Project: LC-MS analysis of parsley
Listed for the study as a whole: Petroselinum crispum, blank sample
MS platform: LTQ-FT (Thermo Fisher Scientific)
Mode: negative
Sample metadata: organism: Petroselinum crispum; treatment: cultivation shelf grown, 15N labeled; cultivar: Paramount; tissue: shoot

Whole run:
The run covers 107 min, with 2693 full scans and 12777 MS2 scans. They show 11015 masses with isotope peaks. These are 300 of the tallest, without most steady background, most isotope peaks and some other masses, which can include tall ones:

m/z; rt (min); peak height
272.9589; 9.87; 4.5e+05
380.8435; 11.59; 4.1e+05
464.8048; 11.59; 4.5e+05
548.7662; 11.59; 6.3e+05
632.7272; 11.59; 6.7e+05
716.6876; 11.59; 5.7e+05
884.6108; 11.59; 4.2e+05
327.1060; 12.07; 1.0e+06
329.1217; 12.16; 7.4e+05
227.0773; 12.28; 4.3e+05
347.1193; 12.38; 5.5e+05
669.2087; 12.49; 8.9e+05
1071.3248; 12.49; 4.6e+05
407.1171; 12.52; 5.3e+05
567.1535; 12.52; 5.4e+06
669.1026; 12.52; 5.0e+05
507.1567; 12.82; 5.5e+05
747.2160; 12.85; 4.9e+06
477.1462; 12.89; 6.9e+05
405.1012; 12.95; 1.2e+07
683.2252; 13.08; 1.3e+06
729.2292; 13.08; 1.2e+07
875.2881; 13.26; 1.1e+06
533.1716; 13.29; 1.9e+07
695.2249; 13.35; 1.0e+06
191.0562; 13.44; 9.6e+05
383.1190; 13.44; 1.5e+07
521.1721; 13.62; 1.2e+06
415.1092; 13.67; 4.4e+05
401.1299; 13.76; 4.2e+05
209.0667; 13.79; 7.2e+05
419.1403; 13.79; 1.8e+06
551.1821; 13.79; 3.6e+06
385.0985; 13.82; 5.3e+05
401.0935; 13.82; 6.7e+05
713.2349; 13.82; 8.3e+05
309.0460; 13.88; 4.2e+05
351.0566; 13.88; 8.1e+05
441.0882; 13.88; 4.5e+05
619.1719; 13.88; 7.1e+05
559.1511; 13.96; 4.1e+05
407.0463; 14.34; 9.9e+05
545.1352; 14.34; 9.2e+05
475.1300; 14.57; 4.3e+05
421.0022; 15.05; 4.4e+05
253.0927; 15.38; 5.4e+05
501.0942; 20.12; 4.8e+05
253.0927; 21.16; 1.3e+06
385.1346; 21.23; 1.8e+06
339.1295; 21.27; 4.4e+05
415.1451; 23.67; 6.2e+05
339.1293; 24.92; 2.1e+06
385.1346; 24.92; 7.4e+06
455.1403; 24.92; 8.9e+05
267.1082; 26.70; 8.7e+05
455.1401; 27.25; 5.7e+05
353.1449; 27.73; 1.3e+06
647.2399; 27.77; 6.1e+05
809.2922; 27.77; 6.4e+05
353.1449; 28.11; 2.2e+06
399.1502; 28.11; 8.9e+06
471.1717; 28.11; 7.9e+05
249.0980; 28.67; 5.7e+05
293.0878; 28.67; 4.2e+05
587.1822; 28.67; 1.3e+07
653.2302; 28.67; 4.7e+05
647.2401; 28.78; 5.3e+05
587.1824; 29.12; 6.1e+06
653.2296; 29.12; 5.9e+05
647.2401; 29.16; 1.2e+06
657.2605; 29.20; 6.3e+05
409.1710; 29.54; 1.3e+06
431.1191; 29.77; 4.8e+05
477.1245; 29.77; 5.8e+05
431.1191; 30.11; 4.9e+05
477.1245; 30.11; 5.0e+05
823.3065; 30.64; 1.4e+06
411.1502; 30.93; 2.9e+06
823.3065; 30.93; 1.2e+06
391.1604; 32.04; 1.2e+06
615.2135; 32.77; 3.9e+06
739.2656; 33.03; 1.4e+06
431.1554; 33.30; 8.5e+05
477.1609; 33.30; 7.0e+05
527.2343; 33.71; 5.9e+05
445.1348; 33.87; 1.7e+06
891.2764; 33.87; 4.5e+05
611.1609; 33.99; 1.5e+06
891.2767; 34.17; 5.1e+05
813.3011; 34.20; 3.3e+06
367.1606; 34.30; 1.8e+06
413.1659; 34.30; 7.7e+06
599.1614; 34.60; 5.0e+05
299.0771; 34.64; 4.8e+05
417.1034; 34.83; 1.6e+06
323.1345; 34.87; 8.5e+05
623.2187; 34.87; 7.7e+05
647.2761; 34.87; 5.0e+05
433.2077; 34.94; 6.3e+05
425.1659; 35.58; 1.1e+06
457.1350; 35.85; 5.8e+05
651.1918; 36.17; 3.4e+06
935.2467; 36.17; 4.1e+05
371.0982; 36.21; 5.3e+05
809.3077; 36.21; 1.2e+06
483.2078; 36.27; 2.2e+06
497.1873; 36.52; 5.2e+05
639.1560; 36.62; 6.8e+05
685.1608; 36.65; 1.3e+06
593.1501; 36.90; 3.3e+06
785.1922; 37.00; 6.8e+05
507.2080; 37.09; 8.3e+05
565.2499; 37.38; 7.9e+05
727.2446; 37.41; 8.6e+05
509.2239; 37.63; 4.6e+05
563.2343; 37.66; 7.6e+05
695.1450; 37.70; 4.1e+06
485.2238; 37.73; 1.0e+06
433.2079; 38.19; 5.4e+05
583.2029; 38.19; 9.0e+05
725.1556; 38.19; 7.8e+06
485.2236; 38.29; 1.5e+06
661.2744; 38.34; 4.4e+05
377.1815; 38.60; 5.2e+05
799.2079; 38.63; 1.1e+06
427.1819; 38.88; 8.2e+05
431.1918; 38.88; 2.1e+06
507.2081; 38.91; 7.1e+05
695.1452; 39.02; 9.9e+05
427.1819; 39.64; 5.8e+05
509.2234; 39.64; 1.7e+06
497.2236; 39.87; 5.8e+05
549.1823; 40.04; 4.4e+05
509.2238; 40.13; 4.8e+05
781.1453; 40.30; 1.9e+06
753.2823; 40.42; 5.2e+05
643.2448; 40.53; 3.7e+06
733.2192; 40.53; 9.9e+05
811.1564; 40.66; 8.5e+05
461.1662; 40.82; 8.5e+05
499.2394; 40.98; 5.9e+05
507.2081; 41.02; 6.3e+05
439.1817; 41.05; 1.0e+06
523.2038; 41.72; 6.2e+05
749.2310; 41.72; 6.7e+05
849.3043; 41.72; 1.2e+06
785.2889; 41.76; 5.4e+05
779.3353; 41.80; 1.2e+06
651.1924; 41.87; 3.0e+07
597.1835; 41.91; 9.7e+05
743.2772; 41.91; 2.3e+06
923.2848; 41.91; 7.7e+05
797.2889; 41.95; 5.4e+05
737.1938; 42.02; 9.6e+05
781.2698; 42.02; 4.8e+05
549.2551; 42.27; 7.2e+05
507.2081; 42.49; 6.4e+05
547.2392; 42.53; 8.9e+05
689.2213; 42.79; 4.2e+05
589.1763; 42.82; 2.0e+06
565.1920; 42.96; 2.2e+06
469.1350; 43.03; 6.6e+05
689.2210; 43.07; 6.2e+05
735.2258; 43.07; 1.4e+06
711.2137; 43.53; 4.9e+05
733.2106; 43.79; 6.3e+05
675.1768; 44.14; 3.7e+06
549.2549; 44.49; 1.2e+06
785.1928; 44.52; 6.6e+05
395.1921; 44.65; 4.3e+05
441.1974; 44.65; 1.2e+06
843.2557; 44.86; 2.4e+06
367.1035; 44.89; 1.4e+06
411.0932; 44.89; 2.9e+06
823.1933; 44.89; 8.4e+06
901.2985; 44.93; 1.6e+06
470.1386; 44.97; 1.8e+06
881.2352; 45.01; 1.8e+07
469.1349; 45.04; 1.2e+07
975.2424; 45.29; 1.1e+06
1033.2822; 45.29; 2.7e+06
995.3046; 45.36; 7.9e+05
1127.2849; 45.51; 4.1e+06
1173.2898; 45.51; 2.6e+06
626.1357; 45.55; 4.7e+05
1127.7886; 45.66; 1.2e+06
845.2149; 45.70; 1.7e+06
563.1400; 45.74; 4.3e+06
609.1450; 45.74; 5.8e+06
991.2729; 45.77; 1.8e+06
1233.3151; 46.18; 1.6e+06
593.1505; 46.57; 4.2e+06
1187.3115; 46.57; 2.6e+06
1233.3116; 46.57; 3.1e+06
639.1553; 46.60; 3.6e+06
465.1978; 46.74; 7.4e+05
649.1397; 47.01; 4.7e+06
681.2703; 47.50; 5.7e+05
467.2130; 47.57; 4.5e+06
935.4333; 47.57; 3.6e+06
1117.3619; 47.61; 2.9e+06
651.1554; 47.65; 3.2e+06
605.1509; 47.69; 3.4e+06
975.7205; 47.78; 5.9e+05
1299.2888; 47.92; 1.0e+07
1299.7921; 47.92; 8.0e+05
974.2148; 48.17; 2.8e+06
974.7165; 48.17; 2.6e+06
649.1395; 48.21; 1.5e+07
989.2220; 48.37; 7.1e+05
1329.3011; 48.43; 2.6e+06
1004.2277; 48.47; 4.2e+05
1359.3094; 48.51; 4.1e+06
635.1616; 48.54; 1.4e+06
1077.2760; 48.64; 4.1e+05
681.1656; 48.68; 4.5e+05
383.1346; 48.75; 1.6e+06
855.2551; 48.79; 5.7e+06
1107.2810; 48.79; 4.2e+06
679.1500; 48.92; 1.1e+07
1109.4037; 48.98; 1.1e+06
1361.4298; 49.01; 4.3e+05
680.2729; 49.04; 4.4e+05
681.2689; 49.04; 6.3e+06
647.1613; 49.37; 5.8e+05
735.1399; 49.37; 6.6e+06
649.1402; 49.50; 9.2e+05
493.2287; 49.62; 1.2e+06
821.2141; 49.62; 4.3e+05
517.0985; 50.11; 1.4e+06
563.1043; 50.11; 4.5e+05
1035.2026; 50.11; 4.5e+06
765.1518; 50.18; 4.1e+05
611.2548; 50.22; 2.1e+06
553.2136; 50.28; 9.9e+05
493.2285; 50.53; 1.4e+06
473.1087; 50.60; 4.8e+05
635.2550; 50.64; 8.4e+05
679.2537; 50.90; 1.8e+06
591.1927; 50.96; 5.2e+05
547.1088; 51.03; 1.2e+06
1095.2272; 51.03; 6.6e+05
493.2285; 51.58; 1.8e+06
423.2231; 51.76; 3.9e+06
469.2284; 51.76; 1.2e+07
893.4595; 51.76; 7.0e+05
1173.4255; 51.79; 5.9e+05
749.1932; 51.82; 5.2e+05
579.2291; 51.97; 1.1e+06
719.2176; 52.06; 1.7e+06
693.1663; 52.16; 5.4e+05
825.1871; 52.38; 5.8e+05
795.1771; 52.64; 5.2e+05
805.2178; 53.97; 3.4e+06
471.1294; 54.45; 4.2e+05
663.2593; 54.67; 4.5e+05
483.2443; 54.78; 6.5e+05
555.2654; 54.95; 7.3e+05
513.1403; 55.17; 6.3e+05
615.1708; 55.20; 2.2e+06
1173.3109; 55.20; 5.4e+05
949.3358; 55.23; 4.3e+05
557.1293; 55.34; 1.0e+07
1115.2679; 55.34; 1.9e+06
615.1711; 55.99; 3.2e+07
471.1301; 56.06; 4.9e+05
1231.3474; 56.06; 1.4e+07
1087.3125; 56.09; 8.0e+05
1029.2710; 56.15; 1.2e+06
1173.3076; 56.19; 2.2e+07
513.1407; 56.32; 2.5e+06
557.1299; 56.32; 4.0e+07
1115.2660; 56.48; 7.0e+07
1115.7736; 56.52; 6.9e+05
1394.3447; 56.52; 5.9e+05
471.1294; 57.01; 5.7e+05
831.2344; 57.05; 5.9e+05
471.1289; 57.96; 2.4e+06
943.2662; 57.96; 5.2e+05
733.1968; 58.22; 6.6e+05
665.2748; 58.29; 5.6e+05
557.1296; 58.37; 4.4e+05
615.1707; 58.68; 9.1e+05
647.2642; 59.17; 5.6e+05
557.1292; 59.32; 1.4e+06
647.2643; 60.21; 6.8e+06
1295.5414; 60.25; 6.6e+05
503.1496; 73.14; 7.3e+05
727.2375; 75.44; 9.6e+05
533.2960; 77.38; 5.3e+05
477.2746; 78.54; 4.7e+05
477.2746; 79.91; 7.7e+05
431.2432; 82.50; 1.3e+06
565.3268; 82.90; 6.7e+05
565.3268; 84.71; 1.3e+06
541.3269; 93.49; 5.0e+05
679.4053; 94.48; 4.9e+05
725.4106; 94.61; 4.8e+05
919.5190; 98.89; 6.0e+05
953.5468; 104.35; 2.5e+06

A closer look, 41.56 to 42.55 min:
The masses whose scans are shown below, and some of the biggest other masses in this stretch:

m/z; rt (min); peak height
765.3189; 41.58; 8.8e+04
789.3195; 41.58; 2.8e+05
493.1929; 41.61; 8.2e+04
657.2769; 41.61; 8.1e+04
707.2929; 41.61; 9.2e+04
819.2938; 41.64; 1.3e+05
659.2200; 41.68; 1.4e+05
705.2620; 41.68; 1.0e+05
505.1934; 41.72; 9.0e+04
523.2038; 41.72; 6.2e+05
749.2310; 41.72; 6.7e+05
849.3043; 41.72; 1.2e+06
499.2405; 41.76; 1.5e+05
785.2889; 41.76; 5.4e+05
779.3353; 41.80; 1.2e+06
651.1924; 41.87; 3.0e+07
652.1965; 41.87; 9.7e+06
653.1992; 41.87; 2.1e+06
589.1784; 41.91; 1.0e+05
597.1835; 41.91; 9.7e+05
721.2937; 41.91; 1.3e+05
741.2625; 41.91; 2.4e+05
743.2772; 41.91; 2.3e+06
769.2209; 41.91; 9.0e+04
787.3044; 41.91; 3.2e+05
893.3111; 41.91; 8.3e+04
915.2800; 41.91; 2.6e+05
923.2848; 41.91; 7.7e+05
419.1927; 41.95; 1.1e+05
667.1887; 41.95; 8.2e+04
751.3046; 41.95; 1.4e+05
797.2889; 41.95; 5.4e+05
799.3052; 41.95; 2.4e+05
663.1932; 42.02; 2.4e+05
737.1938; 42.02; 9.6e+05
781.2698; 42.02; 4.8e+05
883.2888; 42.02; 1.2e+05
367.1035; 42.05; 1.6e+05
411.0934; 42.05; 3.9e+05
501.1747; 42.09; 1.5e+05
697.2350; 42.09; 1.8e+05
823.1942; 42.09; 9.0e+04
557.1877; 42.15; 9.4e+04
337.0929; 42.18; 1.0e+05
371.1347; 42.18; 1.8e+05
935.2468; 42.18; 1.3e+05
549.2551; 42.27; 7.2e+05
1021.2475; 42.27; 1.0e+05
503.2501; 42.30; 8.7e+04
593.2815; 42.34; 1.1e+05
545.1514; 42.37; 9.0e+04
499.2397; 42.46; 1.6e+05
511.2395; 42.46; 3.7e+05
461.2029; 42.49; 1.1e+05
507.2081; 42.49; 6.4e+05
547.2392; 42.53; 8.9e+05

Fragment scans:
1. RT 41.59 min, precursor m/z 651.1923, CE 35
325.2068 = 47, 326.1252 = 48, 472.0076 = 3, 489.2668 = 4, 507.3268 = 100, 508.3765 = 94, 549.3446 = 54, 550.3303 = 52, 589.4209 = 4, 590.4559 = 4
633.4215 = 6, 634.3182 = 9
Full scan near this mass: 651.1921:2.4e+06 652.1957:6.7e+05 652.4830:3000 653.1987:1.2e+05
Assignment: Ion formula probably C30H35O16-. This scan alone may not settle the call. Much of the strong signal is not assigned to this ion.

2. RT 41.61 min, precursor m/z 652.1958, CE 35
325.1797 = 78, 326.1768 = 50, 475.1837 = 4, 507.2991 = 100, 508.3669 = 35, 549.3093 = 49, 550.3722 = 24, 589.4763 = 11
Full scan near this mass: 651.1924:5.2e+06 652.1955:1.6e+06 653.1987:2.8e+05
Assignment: Ion formula probably C30H35O16-. The selected precursor is its M+1 isotope peak.

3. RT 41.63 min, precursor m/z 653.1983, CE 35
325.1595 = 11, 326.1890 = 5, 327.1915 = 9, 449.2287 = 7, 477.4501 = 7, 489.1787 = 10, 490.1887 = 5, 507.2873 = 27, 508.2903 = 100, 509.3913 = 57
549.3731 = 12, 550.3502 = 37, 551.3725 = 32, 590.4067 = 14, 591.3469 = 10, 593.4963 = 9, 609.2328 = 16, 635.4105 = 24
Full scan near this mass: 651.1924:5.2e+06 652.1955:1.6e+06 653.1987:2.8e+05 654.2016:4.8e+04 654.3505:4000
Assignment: Ion formula probably C30H35O16-. The selected precursor is its M+2 isotope peak.

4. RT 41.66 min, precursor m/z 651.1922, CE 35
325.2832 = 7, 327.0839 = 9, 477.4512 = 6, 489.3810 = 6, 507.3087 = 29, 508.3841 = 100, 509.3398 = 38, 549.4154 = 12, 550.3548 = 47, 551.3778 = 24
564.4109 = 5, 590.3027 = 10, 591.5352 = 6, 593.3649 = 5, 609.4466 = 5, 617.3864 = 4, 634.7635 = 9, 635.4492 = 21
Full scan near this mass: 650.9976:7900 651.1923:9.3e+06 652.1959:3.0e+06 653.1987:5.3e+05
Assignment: Ion formula probably C30H35O16-. Much of the strong signal is not assigned to this ion.

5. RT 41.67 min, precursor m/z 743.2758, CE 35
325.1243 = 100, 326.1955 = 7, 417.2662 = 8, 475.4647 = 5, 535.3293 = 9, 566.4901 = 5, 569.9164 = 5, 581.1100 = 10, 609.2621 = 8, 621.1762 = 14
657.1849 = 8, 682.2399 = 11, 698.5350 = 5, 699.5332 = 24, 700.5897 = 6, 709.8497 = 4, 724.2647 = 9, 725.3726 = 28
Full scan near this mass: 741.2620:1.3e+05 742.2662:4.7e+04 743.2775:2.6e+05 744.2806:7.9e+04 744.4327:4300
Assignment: Ion formula probably C34H47O18-.
Fragment ions: 325.1243 C23H17O2- | 417.2662 C25H37O5-

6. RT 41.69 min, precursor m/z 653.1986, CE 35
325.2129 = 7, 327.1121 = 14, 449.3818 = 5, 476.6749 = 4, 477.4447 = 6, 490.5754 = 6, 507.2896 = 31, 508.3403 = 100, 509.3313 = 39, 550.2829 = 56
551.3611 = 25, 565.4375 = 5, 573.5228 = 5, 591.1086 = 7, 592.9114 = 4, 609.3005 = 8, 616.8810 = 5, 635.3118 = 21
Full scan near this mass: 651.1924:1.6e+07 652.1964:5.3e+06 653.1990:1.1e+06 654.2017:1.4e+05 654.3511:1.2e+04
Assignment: Ion formula probably C30H35O16-. The selected precursor is its M+2 isotope peak.

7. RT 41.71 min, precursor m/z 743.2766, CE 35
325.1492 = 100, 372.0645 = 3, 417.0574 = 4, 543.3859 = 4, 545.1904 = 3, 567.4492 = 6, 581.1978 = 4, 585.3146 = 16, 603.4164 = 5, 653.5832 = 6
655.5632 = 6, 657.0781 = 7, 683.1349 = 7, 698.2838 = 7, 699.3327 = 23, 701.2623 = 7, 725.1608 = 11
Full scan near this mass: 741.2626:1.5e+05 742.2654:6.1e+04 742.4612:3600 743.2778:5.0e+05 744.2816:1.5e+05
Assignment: Ion formula probably C34H47O18-.
Fragment ions: 325.1492 C13H25O9-

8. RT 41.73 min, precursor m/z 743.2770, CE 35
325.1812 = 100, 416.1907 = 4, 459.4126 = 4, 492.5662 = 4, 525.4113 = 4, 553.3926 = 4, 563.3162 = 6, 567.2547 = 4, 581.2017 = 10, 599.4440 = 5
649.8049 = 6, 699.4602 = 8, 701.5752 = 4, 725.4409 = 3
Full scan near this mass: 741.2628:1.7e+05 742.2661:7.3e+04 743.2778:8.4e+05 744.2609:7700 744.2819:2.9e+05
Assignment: Ion formula probably C34H47O18-.
Fragment ions: 325.1812 C21H25O3- | 581.2017 C31H33O11-

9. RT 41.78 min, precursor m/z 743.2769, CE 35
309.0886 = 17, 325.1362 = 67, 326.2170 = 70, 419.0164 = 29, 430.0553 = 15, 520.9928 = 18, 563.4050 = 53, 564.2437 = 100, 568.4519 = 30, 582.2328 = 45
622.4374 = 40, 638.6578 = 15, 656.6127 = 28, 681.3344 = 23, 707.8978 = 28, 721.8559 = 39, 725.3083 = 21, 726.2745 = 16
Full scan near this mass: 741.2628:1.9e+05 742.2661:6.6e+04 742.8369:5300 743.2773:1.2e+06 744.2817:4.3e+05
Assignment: Ion formula probably C34H47O18-. This scan alone may not settle the call. Much of the strong signal is not assigned to this ion.

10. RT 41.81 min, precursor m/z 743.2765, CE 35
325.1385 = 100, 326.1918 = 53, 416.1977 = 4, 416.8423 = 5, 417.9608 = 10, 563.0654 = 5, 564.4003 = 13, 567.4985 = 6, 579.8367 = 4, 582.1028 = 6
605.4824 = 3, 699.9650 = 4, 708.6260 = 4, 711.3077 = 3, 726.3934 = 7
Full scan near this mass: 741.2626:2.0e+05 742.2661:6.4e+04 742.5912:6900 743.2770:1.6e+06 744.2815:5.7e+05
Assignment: Ion formula probably C34H47O18-. This scan alone may not settle the call. Much of the strong signal is not assigned to this ion.

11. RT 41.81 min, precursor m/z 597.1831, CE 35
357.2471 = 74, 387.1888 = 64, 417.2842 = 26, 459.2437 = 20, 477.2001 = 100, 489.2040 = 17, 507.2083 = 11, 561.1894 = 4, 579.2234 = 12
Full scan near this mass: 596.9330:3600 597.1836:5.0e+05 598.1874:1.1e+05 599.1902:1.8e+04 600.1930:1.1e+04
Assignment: The ion is C27H33O15-. This scan alone may not settle the call.

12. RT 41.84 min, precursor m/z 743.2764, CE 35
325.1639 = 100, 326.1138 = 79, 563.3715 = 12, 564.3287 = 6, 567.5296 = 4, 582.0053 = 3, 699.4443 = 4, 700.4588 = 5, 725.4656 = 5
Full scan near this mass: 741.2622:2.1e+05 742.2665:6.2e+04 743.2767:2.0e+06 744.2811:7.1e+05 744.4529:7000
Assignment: Ion formula probably C34H47O18-. This scan alone may not settle the call.

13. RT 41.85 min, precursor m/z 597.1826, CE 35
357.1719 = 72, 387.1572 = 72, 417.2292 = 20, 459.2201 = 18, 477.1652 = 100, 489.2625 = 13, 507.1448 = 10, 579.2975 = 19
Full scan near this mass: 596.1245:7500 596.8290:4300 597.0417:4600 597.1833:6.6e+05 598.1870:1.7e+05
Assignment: The ion is C27H33O15-. This scan alone may not settle the call.

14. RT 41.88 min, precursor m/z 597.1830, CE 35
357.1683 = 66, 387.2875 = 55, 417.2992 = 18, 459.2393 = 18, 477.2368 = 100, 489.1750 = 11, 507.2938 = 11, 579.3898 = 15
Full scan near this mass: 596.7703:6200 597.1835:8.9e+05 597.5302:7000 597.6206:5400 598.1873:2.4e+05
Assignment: The ion is C27H33O15-. This scan alone may not settle the call. Much of the strong signal is not assigned to this ion.

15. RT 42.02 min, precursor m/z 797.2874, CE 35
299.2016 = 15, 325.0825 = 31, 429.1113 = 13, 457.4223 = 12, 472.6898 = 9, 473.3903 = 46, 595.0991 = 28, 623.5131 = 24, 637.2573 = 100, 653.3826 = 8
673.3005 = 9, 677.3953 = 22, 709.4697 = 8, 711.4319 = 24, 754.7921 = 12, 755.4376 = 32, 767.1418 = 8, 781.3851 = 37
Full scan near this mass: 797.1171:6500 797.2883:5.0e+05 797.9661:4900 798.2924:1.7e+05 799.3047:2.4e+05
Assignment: Ion formula probably C37H49O19-. Much of the strong signal is not assigned to this ion.

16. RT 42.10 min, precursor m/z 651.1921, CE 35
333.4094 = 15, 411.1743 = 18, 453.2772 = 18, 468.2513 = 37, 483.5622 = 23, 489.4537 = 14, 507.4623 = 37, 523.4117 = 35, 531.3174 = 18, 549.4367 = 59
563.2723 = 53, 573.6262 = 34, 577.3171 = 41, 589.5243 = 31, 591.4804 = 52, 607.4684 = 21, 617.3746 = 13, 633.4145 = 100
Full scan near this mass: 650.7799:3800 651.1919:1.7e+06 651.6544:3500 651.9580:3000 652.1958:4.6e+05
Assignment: Ion formula probably C30H35O16-. Much of the strong signal is not assigned to this ion.

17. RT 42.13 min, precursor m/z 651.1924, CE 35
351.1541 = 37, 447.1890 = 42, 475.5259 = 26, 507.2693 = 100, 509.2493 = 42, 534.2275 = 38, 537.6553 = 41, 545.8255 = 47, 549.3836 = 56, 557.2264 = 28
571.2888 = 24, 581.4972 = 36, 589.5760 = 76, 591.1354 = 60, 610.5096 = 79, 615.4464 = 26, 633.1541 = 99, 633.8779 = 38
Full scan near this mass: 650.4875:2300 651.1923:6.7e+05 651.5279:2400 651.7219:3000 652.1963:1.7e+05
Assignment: Ion formula probably C30H35O16-. Much of the strong signal is not assigned to this ion.

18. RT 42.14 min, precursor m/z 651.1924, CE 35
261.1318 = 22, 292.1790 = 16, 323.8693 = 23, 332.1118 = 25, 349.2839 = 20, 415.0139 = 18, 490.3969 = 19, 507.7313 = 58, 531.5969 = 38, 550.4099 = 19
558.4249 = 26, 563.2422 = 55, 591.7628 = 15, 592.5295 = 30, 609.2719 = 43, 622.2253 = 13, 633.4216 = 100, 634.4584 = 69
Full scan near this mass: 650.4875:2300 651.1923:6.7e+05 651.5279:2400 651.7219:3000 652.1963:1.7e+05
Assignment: Ion formula probably C30H35O16-. Much of the strong signal is not assigned to this ion.

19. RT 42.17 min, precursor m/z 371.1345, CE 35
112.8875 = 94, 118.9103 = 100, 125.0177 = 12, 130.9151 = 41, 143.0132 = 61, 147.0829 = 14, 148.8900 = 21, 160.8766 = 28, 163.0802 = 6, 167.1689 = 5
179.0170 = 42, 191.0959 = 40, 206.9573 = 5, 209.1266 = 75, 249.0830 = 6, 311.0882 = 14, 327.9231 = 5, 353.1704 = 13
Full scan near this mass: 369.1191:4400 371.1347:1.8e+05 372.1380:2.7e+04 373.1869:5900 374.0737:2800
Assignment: Ion formula probably C17H23O9-. This scan alone may not settle the call. Much of the strong signal is not assigned to this ion.

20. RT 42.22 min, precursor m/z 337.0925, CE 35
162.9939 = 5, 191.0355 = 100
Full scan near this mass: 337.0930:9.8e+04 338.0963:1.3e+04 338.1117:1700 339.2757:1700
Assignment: Ion C16H17O8-, likely [M-H]- of C16H18O8; structure open.
Fragment ions: 191.0355 C10H7O4-

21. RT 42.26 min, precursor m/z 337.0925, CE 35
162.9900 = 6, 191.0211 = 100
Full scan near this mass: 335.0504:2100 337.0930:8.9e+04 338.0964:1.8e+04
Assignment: The ion is C16H17O8-. This scan alone may not settle the call.

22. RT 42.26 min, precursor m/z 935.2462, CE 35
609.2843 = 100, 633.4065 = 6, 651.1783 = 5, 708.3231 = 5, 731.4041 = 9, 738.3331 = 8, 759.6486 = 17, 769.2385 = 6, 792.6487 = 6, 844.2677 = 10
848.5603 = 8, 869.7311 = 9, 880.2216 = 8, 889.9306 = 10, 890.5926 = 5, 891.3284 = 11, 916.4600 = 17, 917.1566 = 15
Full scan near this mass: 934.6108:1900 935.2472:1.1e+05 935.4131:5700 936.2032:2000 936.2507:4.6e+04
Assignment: Ion formula probably C42H47O24-.
Fragment ions: 651.1783 C26H35O19-

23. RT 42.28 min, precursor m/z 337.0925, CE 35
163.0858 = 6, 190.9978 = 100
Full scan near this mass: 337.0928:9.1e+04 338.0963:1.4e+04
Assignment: The ion is C16H17O8-.

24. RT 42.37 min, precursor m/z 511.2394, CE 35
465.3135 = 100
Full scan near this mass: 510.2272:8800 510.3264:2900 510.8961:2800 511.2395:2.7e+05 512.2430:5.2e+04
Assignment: Ion formula probably C22H39O13-. This scan alone may not settle the call. Much of the strong signal is not assigned to this ion.

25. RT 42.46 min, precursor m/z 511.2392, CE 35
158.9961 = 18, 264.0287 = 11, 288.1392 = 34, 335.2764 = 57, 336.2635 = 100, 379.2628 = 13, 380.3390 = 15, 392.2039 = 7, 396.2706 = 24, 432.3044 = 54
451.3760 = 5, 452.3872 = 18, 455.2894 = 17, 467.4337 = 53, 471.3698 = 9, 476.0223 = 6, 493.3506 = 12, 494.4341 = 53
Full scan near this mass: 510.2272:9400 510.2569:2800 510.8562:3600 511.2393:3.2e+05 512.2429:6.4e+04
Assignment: Ion formula probably C22H39O13-. This scan alone may not settle the call. Much of the strong signal is not assigned to this ion.

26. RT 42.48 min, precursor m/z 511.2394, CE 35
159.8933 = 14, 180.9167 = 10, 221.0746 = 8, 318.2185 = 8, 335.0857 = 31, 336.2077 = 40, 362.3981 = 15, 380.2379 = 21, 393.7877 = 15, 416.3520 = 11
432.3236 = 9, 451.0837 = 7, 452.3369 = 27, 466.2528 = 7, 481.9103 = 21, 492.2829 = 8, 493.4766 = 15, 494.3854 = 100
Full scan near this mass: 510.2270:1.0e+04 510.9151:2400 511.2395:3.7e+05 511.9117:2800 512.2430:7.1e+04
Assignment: Ion formula probably C22H39O13-. This scan alone may not settle the call. Much of the strong signal is not assigned to this ion.

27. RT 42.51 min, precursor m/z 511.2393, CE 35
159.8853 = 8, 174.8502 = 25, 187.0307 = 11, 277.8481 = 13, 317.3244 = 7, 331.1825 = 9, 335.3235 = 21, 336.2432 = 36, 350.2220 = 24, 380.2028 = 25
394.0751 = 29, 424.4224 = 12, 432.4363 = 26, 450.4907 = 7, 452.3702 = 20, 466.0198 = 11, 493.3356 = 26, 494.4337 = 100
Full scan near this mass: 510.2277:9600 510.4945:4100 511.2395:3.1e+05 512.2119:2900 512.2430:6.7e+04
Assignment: Ion formula probably C22H39O13-. This scan alone may not settle the call. Much of the strong signal is not assigned to this ion.

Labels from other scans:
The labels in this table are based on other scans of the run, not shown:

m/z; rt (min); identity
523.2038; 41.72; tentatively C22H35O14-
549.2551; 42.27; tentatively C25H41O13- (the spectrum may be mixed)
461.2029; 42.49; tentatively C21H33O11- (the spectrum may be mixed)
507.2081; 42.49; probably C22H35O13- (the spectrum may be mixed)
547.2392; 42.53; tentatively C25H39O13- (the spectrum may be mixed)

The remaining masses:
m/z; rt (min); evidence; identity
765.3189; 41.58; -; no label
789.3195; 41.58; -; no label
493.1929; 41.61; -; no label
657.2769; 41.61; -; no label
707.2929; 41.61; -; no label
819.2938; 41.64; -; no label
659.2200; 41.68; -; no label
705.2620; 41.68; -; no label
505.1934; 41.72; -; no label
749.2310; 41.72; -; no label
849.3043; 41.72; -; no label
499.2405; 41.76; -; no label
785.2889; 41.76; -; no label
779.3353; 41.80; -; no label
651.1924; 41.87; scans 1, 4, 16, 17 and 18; tentatively C30H35O16- (the spectrum may be mixed)
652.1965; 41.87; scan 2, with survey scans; probably an isotope peak of 651.1924
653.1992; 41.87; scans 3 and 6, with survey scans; probably an isotope peak of 651.1924
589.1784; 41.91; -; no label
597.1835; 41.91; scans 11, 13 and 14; probably C27H33O15-
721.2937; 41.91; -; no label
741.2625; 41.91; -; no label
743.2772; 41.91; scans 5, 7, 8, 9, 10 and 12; tentatively C34H47O18-
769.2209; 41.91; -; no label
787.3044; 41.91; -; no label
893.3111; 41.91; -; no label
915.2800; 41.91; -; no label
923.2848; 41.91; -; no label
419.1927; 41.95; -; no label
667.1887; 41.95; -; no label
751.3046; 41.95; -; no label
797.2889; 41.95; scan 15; tentatively C37H49O19- (the spectrum may be mixed)
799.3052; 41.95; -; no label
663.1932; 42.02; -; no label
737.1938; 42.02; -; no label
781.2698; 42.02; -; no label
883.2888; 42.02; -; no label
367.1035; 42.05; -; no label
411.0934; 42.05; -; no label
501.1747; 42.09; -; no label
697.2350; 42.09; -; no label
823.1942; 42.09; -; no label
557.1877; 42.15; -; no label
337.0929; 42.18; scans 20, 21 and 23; probably C16H18O8 [M-H]-
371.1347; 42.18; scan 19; tentatively C17H23O9- (the spectrum may be mixed)
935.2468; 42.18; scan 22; tentatively C42H47O24-
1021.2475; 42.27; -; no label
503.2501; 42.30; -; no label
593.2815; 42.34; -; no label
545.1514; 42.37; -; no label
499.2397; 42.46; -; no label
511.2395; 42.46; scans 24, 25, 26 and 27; tentatively C22H39O13- (the spectrum may be mixed)